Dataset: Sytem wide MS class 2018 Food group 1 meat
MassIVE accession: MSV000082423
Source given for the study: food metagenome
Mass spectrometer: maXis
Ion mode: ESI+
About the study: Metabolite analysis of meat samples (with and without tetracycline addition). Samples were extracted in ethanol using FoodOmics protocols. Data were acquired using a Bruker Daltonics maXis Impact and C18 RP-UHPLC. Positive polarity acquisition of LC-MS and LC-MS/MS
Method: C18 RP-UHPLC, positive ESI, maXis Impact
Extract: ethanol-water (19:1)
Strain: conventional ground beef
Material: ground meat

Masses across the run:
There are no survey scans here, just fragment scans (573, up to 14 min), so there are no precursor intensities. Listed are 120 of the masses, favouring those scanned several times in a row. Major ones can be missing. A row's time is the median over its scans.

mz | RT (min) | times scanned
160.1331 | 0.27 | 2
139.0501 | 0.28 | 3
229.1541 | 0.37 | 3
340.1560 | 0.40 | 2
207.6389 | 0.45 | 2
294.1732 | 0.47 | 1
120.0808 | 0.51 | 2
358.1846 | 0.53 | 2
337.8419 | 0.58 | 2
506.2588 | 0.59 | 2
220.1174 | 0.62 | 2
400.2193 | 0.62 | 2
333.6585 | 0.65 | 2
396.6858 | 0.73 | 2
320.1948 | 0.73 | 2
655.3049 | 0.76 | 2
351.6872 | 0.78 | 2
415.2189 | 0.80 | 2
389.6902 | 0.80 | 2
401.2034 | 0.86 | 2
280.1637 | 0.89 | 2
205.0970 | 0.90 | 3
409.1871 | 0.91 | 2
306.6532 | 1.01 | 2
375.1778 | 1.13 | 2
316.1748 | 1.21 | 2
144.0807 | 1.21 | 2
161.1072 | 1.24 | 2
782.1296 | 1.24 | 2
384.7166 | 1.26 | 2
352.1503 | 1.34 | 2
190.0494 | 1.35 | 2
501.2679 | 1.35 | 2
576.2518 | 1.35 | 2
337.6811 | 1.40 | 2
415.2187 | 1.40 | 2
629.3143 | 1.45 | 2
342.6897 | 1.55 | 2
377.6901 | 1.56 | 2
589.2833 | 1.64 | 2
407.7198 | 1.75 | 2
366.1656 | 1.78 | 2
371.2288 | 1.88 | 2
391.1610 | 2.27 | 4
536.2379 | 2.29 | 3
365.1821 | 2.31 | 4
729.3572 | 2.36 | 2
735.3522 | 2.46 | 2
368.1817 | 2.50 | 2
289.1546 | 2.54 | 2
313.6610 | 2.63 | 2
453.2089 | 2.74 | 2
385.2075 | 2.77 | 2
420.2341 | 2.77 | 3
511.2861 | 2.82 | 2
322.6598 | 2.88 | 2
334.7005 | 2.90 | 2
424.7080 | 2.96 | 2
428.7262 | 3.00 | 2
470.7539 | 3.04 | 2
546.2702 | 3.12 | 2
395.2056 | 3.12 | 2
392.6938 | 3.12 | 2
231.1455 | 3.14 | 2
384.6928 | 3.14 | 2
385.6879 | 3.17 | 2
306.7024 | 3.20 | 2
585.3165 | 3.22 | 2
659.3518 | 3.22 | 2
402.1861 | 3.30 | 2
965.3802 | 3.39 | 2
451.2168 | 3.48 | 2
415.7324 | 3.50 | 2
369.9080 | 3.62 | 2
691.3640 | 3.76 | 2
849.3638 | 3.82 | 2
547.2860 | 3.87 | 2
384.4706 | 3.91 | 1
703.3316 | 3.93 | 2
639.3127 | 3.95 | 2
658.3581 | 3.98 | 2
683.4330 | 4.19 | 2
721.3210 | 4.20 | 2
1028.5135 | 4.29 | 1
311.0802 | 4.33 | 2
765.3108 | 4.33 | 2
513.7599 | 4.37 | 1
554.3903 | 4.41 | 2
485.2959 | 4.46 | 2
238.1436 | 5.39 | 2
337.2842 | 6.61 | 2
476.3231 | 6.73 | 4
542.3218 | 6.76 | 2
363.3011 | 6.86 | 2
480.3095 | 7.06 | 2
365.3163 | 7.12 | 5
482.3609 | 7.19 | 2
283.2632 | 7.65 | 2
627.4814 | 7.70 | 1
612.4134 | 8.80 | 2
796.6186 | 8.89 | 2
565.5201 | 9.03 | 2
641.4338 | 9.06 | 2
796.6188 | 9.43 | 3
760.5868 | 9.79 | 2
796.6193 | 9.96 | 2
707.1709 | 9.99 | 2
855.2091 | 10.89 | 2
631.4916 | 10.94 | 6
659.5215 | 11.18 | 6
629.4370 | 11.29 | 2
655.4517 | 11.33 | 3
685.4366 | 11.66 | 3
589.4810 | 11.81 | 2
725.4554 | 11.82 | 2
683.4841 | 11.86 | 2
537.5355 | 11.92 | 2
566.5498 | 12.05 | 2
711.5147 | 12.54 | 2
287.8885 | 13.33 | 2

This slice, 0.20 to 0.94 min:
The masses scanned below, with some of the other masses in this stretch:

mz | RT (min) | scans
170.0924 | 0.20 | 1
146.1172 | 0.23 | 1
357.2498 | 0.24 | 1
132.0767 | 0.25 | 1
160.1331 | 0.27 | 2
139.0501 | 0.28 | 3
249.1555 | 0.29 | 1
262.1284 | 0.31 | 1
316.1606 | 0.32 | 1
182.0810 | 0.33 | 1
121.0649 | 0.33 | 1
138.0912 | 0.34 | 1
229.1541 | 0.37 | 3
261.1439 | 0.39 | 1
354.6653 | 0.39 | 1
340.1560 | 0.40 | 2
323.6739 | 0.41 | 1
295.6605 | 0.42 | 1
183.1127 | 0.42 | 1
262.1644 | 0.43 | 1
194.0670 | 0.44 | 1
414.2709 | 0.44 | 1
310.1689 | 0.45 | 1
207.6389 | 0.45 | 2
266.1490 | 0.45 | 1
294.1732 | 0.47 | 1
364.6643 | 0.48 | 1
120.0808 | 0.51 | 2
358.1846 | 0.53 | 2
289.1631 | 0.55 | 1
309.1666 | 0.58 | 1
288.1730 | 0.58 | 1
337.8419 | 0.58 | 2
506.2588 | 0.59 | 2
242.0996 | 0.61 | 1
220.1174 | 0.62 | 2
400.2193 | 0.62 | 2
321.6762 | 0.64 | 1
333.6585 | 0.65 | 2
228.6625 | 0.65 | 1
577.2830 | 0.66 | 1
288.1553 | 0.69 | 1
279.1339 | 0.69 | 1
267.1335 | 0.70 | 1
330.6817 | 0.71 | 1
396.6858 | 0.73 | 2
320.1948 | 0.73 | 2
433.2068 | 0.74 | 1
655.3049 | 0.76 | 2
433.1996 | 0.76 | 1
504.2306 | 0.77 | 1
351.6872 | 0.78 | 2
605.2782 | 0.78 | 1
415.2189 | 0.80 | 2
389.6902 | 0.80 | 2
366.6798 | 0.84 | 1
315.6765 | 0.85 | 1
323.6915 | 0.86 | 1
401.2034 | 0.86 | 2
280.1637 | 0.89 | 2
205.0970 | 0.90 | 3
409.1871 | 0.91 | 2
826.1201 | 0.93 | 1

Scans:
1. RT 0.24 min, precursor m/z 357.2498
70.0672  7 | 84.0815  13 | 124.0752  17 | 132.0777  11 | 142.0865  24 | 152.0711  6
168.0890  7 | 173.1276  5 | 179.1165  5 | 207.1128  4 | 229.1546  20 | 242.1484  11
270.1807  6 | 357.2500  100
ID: By mass alone: 152.0711 C8H10NO2+, 142.0865 C7H12NO2+, 84.0815 C5H10N+. Candidate ion formulas, none certain: C17H33N4O4+, score 0.20. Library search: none.

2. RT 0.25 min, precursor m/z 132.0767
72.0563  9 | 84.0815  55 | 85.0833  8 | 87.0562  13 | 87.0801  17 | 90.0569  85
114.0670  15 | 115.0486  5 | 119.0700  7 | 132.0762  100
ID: The ion is C4H10N3O2+. A better scan would help confirm this.

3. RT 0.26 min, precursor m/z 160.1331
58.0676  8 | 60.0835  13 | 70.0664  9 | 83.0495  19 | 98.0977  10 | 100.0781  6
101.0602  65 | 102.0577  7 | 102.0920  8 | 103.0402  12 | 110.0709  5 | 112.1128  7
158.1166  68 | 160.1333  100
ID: The ion is C8H18NO2+.

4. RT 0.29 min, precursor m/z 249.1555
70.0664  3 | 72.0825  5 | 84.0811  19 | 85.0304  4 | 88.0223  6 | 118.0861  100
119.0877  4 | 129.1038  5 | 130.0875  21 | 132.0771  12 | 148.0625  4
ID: Best ion formula, uncertain: C9H21N4O4+.
Peak assignments:
  132.0771: C4H10N3O2+ loss of C5H11NO2
  118.0861: C5H12NO2+ loss of C4H9N3O2
  84.0811: C5H10N+ loss of C4H11N3O4

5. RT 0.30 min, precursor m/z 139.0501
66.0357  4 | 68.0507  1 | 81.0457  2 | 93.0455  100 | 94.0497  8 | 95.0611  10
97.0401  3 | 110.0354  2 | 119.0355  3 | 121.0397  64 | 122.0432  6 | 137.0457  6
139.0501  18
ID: [M+H]+ of Urocanic acid (C6H6N2O2); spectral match. O=C(O)C=Cc1c[nH]cn1 Stereochemistry is not determined.
Peak assignments:
  121.0397: C6H5N2O+ loss of H2O
  97.0401: C4H5N2O+ loss of C2H2O
  95.0611: C5H7N2+ loss of CO2
  93.0455: C5H5N2+ loss of CH2O2

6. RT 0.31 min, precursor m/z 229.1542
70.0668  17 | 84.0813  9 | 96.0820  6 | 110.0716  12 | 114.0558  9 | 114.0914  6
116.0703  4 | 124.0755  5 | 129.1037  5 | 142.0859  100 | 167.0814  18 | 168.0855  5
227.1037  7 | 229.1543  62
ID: [M]+ of C11H21N2O3; best candidate, uncertain: Tmap, CC(C(=O)N1CCCC1C(=O)[O-])[N+](C)(C)C.
Peak assignments:
  229.1543: C11H21N2O3+ precursor
  167.0814: C8H11N2O2+
  142.0859: C7H12NO2+ loss of C4H9NO
  124.0755: C7H10NO+ loss of C4H11NO2
  116.0703: C5H10NO2+ loss of C6H11NO
  114.0914: C6H12NO+ loss of C5H9NO2
  114.0558: C5H8NO2+ loss of C6H13NO
  84.0813: C5H10N+ loss of C6H11NO3
Chance of each structure for C11H20N2O3 [M]+:
  Tmap, CC(C(=O)N1CCCC1C(=O)[O-])[N+](C)(C)C (56%)
  something else (44%)

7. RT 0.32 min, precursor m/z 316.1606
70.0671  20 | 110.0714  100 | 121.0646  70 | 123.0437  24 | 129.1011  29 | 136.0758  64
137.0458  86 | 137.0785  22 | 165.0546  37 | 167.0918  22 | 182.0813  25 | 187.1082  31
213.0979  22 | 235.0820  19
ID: [M+H]+ of C12H21N5O5; a weak lead is N2-Acetyl-glutaminyl-glutamamide, CC(=O)NC(CCC(N)=O)C(=O)NC(CCC(N)=O)C(N)=O or something close to it. A better scan would help confirm this.
Peak assignments:
  235.0820: C10H11N4O3+
  213.0979: C8H13N4O3+ loss of C4H9NO2
  187.1082: C8H15N2O3+ loss of C4H7N3O2
  182.0813: C9H12NO3+ loss of C3H10N4O2
  165.0546: C9H9O3+ loss of C3H13N5O2
  137.0458: C5H5N4O+ loss of C7H17NO4
  136.0758: C8H10NO+ loss of C4H12N4O4
  123.0437: C7H7O2+ loss of C5H15N5O3
  121.0646: C8H9O+ loss of C4H13N5O4
  110.0714: C5H8N3+

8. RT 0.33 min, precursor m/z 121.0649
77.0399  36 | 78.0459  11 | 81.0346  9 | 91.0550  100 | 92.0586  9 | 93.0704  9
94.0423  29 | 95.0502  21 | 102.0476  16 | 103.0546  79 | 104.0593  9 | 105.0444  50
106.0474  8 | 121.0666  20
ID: The ion is C8H9O+. Another ion of the same compound would help confirm this.
Peak assignments:
  103.0546: C8H7+ loss of H2O
  93.0704: C7H9+ loss of CO
  91.0550: C7H7+ loss of CH2O

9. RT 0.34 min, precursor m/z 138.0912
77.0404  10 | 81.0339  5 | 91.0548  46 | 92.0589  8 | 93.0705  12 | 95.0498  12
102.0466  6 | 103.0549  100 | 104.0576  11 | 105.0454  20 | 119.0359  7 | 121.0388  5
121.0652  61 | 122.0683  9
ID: The ion is C8H12NO+.
Peak assignments:
  121.0652: C8H9O+ loss of NH3
  103.0549: C8H7+ loss of H2O + NH3
  95.0498: C6H7O+ loss of C2H5N
  93.0705: C7H9+ loss of CH3NO
  91.0548: C7H7+ loss of CH5NO
  81.0339: C5H5O+ loss of C3H7N

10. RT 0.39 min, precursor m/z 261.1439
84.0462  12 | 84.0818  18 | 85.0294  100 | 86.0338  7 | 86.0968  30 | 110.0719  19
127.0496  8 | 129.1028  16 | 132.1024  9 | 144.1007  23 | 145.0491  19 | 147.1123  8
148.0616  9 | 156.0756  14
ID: The ion is C11H21N2O5+. A better scan would help confirm this.

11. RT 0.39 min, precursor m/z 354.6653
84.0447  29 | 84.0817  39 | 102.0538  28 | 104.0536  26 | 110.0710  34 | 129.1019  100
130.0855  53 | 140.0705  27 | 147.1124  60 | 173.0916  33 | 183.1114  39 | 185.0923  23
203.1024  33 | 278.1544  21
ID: By mass alone: 147.1124 C6H15N2O2+, 110.0710 C5H8N3+, 84.0817 C5H10N+, 84.0447 C4H6NO+. Formula: undetermined. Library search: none.

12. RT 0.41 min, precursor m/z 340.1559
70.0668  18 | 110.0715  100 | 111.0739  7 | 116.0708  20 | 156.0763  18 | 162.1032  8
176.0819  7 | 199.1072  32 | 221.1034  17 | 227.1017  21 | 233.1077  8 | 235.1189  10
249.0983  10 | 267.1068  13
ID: By mass alone: 116.0708 C5H10NO2+. Formula: undetermined. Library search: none.

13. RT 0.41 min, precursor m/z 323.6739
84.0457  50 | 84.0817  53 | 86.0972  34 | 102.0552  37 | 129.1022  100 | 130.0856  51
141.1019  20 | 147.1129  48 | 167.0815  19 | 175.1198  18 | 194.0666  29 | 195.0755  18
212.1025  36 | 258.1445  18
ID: By mass alone: 102.0552 C4H8NO2+, 86.0972 C5H12N+. Formula: undetermined. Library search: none.

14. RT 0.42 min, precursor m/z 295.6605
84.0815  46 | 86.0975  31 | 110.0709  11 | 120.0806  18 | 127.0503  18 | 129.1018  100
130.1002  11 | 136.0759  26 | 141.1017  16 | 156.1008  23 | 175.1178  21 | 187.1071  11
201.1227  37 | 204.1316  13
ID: By mass alone: 84.0815 C5H10N+. Formula: undetermined. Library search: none.

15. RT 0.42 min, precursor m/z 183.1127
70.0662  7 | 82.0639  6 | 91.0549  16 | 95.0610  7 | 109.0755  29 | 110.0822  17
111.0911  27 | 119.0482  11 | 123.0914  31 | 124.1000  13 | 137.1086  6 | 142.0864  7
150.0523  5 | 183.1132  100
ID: The ion is C9H15N2O2+.
Peak assignments:
  183.1132: C9H15N2O2+ precursor
  142.0864: C7H12NO2+ loss of C2H3N
  123.0914: C7H11N2+ loss of C2H4O2
  119.0482: C8H7O+
  111.0911: C6H11N2+ loss of C3H4O2
  109.0755: C6H9N2+ loss of C3H6O2
  95.0610: C5H7N2+ loss of C4H8O2
  91.0549: C7H7+ loss of C2H8N2O2

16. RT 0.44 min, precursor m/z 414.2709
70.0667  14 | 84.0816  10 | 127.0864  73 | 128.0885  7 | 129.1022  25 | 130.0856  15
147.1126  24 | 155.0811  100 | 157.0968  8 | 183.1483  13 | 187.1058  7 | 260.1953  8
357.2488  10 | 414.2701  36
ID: Ion C19H36N5O5+, likely [M+H]+ of C19H35N5O5; structure open.
Peak assignments:
  414.2701: C19H36N5O5+ precursor
  357.2488: C17H33N4O4+ loss of C2H3NO
  260.1953: C12H26N3O3+ loss of C7H10N2O2
  183.1483: C10H19N2O+
  157.0968: C7H13N2O2+
  155.0811: C7H11N2O2+
  147.1126: C6H15N2O2+
  130.0856: C6H12NO2+
  127.0864: C6H11N2O+
  84.0816: C5H10N+
Chance of each structure for C19H35N5O5 [M+H]+:
  CC(C)CC(NC(=O)C1CCCN1C(=O)CN)C(=O)NC(CCCCN)C(=O)O (in silico) (17%)
  CCC(C)C(NC(=O)C1CCCN1C(=O)CN)C(=O)NC(CCCCN)C(=O)O (in silico) (6%)
  something else (77%)

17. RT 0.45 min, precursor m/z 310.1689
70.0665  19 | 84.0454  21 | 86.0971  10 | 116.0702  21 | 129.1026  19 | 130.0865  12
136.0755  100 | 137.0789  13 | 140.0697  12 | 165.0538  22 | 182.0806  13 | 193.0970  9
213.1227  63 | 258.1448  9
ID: By mass alone: 130.0865 C6H12NO2+, 116.0702 C5H10NO2+, 86.0971 C5H12N+. Formula: undetermined. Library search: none.

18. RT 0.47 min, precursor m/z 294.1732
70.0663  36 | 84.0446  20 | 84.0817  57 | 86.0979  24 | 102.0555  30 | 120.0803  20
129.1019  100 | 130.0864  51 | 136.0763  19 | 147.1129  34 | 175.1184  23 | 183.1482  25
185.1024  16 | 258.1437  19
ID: By mass alone: 130.0864 C6H12NO2+, 120.0803 C8H10N+, 102.0555 C4H8NO2+, 84.0446 C4H6NO+. Formula: undetermined. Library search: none.

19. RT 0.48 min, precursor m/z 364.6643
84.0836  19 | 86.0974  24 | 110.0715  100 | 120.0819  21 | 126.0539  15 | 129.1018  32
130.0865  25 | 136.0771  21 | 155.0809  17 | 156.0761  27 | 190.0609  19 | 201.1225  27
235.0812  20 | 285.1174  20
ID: By mass alone: 156.0761 C6H10N3O2+, 130.0865 C6H12NO2+. Formula: undetermined. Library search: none.

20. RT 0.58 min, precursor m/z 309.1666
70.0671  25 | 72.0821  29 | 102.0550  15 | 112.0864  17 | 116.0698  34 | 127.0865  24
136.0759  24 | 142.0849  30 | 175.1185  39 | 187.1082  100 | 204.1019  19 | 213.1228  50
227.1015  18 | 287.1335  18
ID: By mass alone: 116.0698 C5H10NO2+, 112.0864 C5H10N3+, 102.0550 C4H8NO2+. Formula: undetermined. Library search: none.

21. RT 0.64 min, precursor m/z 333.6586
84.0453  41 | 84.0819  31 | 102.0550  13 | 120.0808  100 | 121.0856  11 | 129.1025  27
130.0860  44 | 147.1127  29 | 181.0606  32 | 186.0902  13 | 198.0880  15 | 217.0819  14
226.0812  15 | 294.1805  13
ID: By mass alone: 120.0808 C8H10N+, 102.0550 C4H8NO2+. Formula: undetermined. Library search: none.

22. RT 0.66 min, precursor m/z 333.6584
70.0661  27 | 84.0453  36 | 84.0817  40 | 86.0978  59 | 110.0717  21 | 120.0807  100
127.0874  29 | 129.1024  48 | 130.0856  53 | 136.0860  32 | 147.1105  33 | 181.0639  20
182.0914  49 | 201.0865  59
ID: By mass alone: 127.0874 C6H11N2O+, 120.0807 C8H10N+. Formula: undetermined. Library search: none.

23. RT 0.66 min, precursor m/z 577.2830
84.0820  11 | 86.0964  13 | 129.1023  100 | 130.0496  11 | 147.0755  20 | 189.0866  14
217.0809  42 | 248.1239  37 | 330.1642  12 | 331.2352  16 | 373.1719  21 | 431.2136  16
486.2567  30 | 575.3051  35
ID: By mass alone: 147.0755 C5H11N2O3+, 130.0496 C5H8NO3+, 86.0964 C5H12N+. Formula: undetermined. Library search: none.

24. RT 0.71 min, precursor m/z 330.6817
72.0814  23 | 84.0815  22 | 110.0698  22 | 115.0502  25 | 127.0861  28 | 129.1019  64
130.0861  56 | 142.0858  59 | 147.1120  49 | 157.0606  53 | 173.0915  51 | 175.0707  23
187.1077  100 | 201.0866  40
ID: By mass alone: 115.0502 C4H7N2O2+, 84.0815 C5H10N+, 72.0814 C4H10N+. Formula: undetermined. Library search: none.

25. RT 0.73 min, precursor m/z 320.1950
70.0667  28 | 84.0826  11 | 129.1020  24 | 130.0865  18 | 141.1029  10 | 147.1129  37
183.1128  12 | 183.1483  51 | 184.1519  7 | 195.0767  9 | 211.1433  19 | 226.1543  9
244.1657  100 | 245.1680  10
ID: By mass alone: 147.1129 C6H15N2O2+, 141.1029 C7H13N2O+, 130.0865 C6H12NO2+. Formula: undetermined. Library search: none.

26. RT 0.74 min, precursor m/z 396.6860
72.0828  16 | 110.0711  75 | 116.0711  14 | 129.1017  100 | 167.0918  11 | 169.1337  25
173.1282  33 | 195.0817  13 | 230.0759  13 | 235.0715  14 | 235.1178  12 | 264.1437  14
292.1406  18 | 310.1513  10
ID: By mass alone: 169.1337 C9H17N2O+, 116.0711 C5H10NO2+, 110.0711 C5H8N3+. Formula: undetermined. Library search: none.

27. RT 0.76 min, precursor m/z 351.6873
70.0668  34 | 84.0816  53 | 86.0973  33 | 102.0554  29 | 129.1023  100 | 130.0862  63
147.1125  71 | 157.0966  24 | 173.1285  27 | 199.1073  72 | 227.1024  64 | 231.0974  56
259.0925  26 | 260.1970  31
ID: By mass alone: 147.1125 C6H15N2O2+, 102.0554 C4H8NO2+, 86.0973 C5H12N+, 84.0816 C5H10N+. Formula: undetermined. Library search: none.

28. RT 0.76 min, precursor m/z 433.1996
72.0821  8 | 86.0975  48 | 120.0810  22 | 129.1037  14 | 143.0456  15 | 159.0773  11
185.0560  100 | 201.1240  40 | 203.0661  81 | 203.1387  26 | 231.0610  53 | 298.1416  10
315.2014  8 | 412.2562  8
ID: By mass alone: 120.0810 C8H10N+. Formula: undetermined. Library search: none.

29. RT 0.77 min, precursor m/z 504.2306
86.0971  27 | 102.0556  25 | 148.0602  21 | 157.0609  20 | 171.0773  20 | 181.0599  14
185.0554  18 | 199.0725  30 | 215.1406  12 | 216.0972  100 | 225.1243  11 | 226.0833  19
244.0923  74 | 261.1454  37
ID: By mass alone: 157.0609 C6H9N2O3+, 102.0556 C4H8NO2+, 86.0971 C5H12N+. Formula: undetermined. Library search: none.

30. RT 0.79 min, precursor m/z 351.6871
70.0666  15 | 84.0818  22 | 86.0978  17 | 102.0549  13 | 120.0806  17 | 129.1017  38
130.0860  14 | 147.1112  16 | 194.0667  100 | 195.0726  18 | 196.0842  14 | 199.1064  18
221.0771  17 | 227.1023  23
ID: By mass alone: 120.0806 C8H10N+, 102.0549 C4H8NO2+. Formula: undetermined. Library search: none.

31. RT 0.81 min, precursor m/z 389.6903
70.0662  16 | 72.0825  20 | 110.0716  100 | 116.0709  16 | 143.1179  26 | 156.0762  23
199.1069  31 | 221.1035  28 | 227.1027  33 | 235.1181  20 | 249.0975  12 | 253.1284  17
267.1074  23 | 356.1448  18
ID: By mass alone: 156.0762 C6H10N3O2+, 116.0709 C5H10NO2+. Formula: undetermined. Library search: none.

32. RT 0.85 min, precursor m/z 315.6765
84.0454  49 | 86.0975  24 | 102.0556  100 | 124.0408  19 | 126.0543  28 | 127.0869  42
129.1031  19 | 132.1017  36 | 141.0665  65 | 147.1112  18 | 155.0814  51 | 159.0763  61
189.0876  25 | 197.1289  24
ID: By mass alone: 102.0556 C4H8NO2+. Formula: undetermined. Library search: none.

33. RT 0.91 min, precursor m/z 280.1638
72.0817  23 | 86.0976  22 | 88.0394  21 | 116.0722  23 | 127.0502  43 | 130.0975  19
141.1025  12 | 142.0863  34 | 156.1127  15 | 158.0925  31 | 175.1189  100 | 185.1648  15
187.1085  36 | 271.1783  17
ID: By mass alone: 156.1127 C7H14N3O+, 141.1025 C7H13N2O+, 127.0502 C5H7N2O2+, 88.0394 C3H6NO2+, 72.0817 C4H10N+. Formula: undetermined. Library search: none.

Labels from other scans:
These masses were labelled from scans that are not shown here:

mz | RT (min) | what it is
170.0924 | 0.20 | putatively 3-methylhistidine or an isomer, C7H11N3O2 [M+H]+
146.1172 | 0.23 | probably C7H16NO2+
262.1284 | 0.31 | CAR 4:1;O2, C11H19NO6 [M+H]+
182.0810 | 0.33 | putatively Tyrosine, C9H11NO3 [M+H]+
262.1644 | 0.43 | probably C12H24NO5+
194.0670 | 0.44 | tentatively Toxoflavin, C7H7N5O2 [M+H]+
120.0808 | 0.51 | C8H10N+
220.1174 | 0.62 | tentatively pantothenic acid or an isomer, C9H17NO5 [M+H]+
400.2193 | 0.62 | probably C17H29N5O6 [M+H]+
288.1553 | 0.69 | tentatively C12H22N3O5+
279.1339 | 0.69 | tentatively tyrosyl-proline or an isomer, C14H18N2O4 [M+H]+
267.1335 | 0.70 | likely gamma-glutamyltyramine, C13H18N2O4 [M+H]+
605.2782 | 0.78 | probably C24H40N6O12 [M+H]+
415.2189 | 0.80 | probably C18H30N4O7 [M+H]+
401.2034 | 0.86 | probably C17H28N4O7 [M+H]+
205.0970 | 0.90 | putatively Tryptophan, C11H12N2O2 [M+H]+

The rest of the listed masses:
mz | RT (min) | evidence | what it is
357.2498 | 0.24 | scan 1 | no label
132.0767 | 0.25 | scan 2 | probably C4H10N3O2+
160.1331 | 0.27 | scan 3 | probably C8H18NO2+
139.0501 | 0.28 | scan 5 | putatively Urocanic acid, C6H6N2O2 [M+H]+
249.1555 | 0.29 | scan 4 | tentatively C9H21N4O4+
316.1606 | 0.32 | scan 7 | tentatively N2-Acetyl-glutaminyl-glutamamide or an isomer, C12H21N5O5 [M+H]+
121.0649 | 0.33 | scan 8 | probably C8H9O+
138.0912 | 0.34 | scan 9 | C8H12NO+
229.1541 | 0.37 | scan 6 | tentatively Tmap, C11H21N2O3 [M]+
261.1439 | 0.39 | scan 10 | probably C11H21N2O5+
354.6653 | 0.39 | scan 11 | no label
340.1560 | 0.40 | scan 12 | no label
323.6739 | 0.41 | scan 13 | no label
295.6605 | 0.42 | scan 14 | no label
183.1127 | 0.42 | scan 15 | C9H15N2O2+
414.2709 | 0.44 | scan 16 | probably C19H35N5O5 [M+H]+
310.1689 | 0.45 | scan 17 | no label
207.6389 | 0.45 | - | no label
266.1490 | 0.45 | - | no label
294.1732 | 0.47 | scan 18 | no label
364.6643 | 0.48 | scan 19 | no label
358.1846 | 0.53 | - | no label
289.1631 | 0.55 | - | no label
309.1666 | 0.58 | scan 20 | no label
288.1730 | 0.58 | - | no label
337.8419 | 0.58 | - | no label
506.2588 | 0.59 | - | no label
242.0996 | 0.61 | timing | probably [M+Na]+ of the molecule that gives 220.1174 (tentatively pantothenic acid or an isomer)
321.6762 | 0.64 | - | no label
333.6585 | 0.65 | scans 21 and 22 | no label
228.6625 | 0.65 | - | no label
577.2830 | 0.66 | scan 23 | no label
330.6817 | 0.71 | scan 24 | no label
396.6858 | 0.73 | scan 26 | no label
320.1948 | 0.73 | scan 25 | no label
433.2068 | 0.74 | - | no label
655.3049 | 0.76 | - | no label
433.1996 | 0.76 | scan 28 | no label
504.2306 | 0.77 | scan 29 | no label
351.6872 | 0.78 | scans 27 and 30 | no label
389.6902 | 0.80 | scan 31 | no label
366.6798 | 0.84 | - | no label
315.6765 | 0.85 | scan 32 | no label
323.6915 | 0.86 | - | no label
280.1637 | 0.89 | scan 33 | no label
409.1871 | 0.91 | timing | probably [2M+H]+ of the molecule that gives 205.0970 (putatively Tryptophan)
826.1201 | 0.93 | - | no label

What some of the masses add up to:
- At 0.62 min, 2 masses probably come from one molecule, tentatively pantothenic acid or an isomer (C9H17NO5): 220.1174 [M+H]+ and 242.0996 [M+Na]+.
- At 0.90 min, 2 masses probably come from one molecule, putatively Tryptophan (C11H12N2O2): 205.0970 [M+H]+ and 409.1871 [2M+H]+.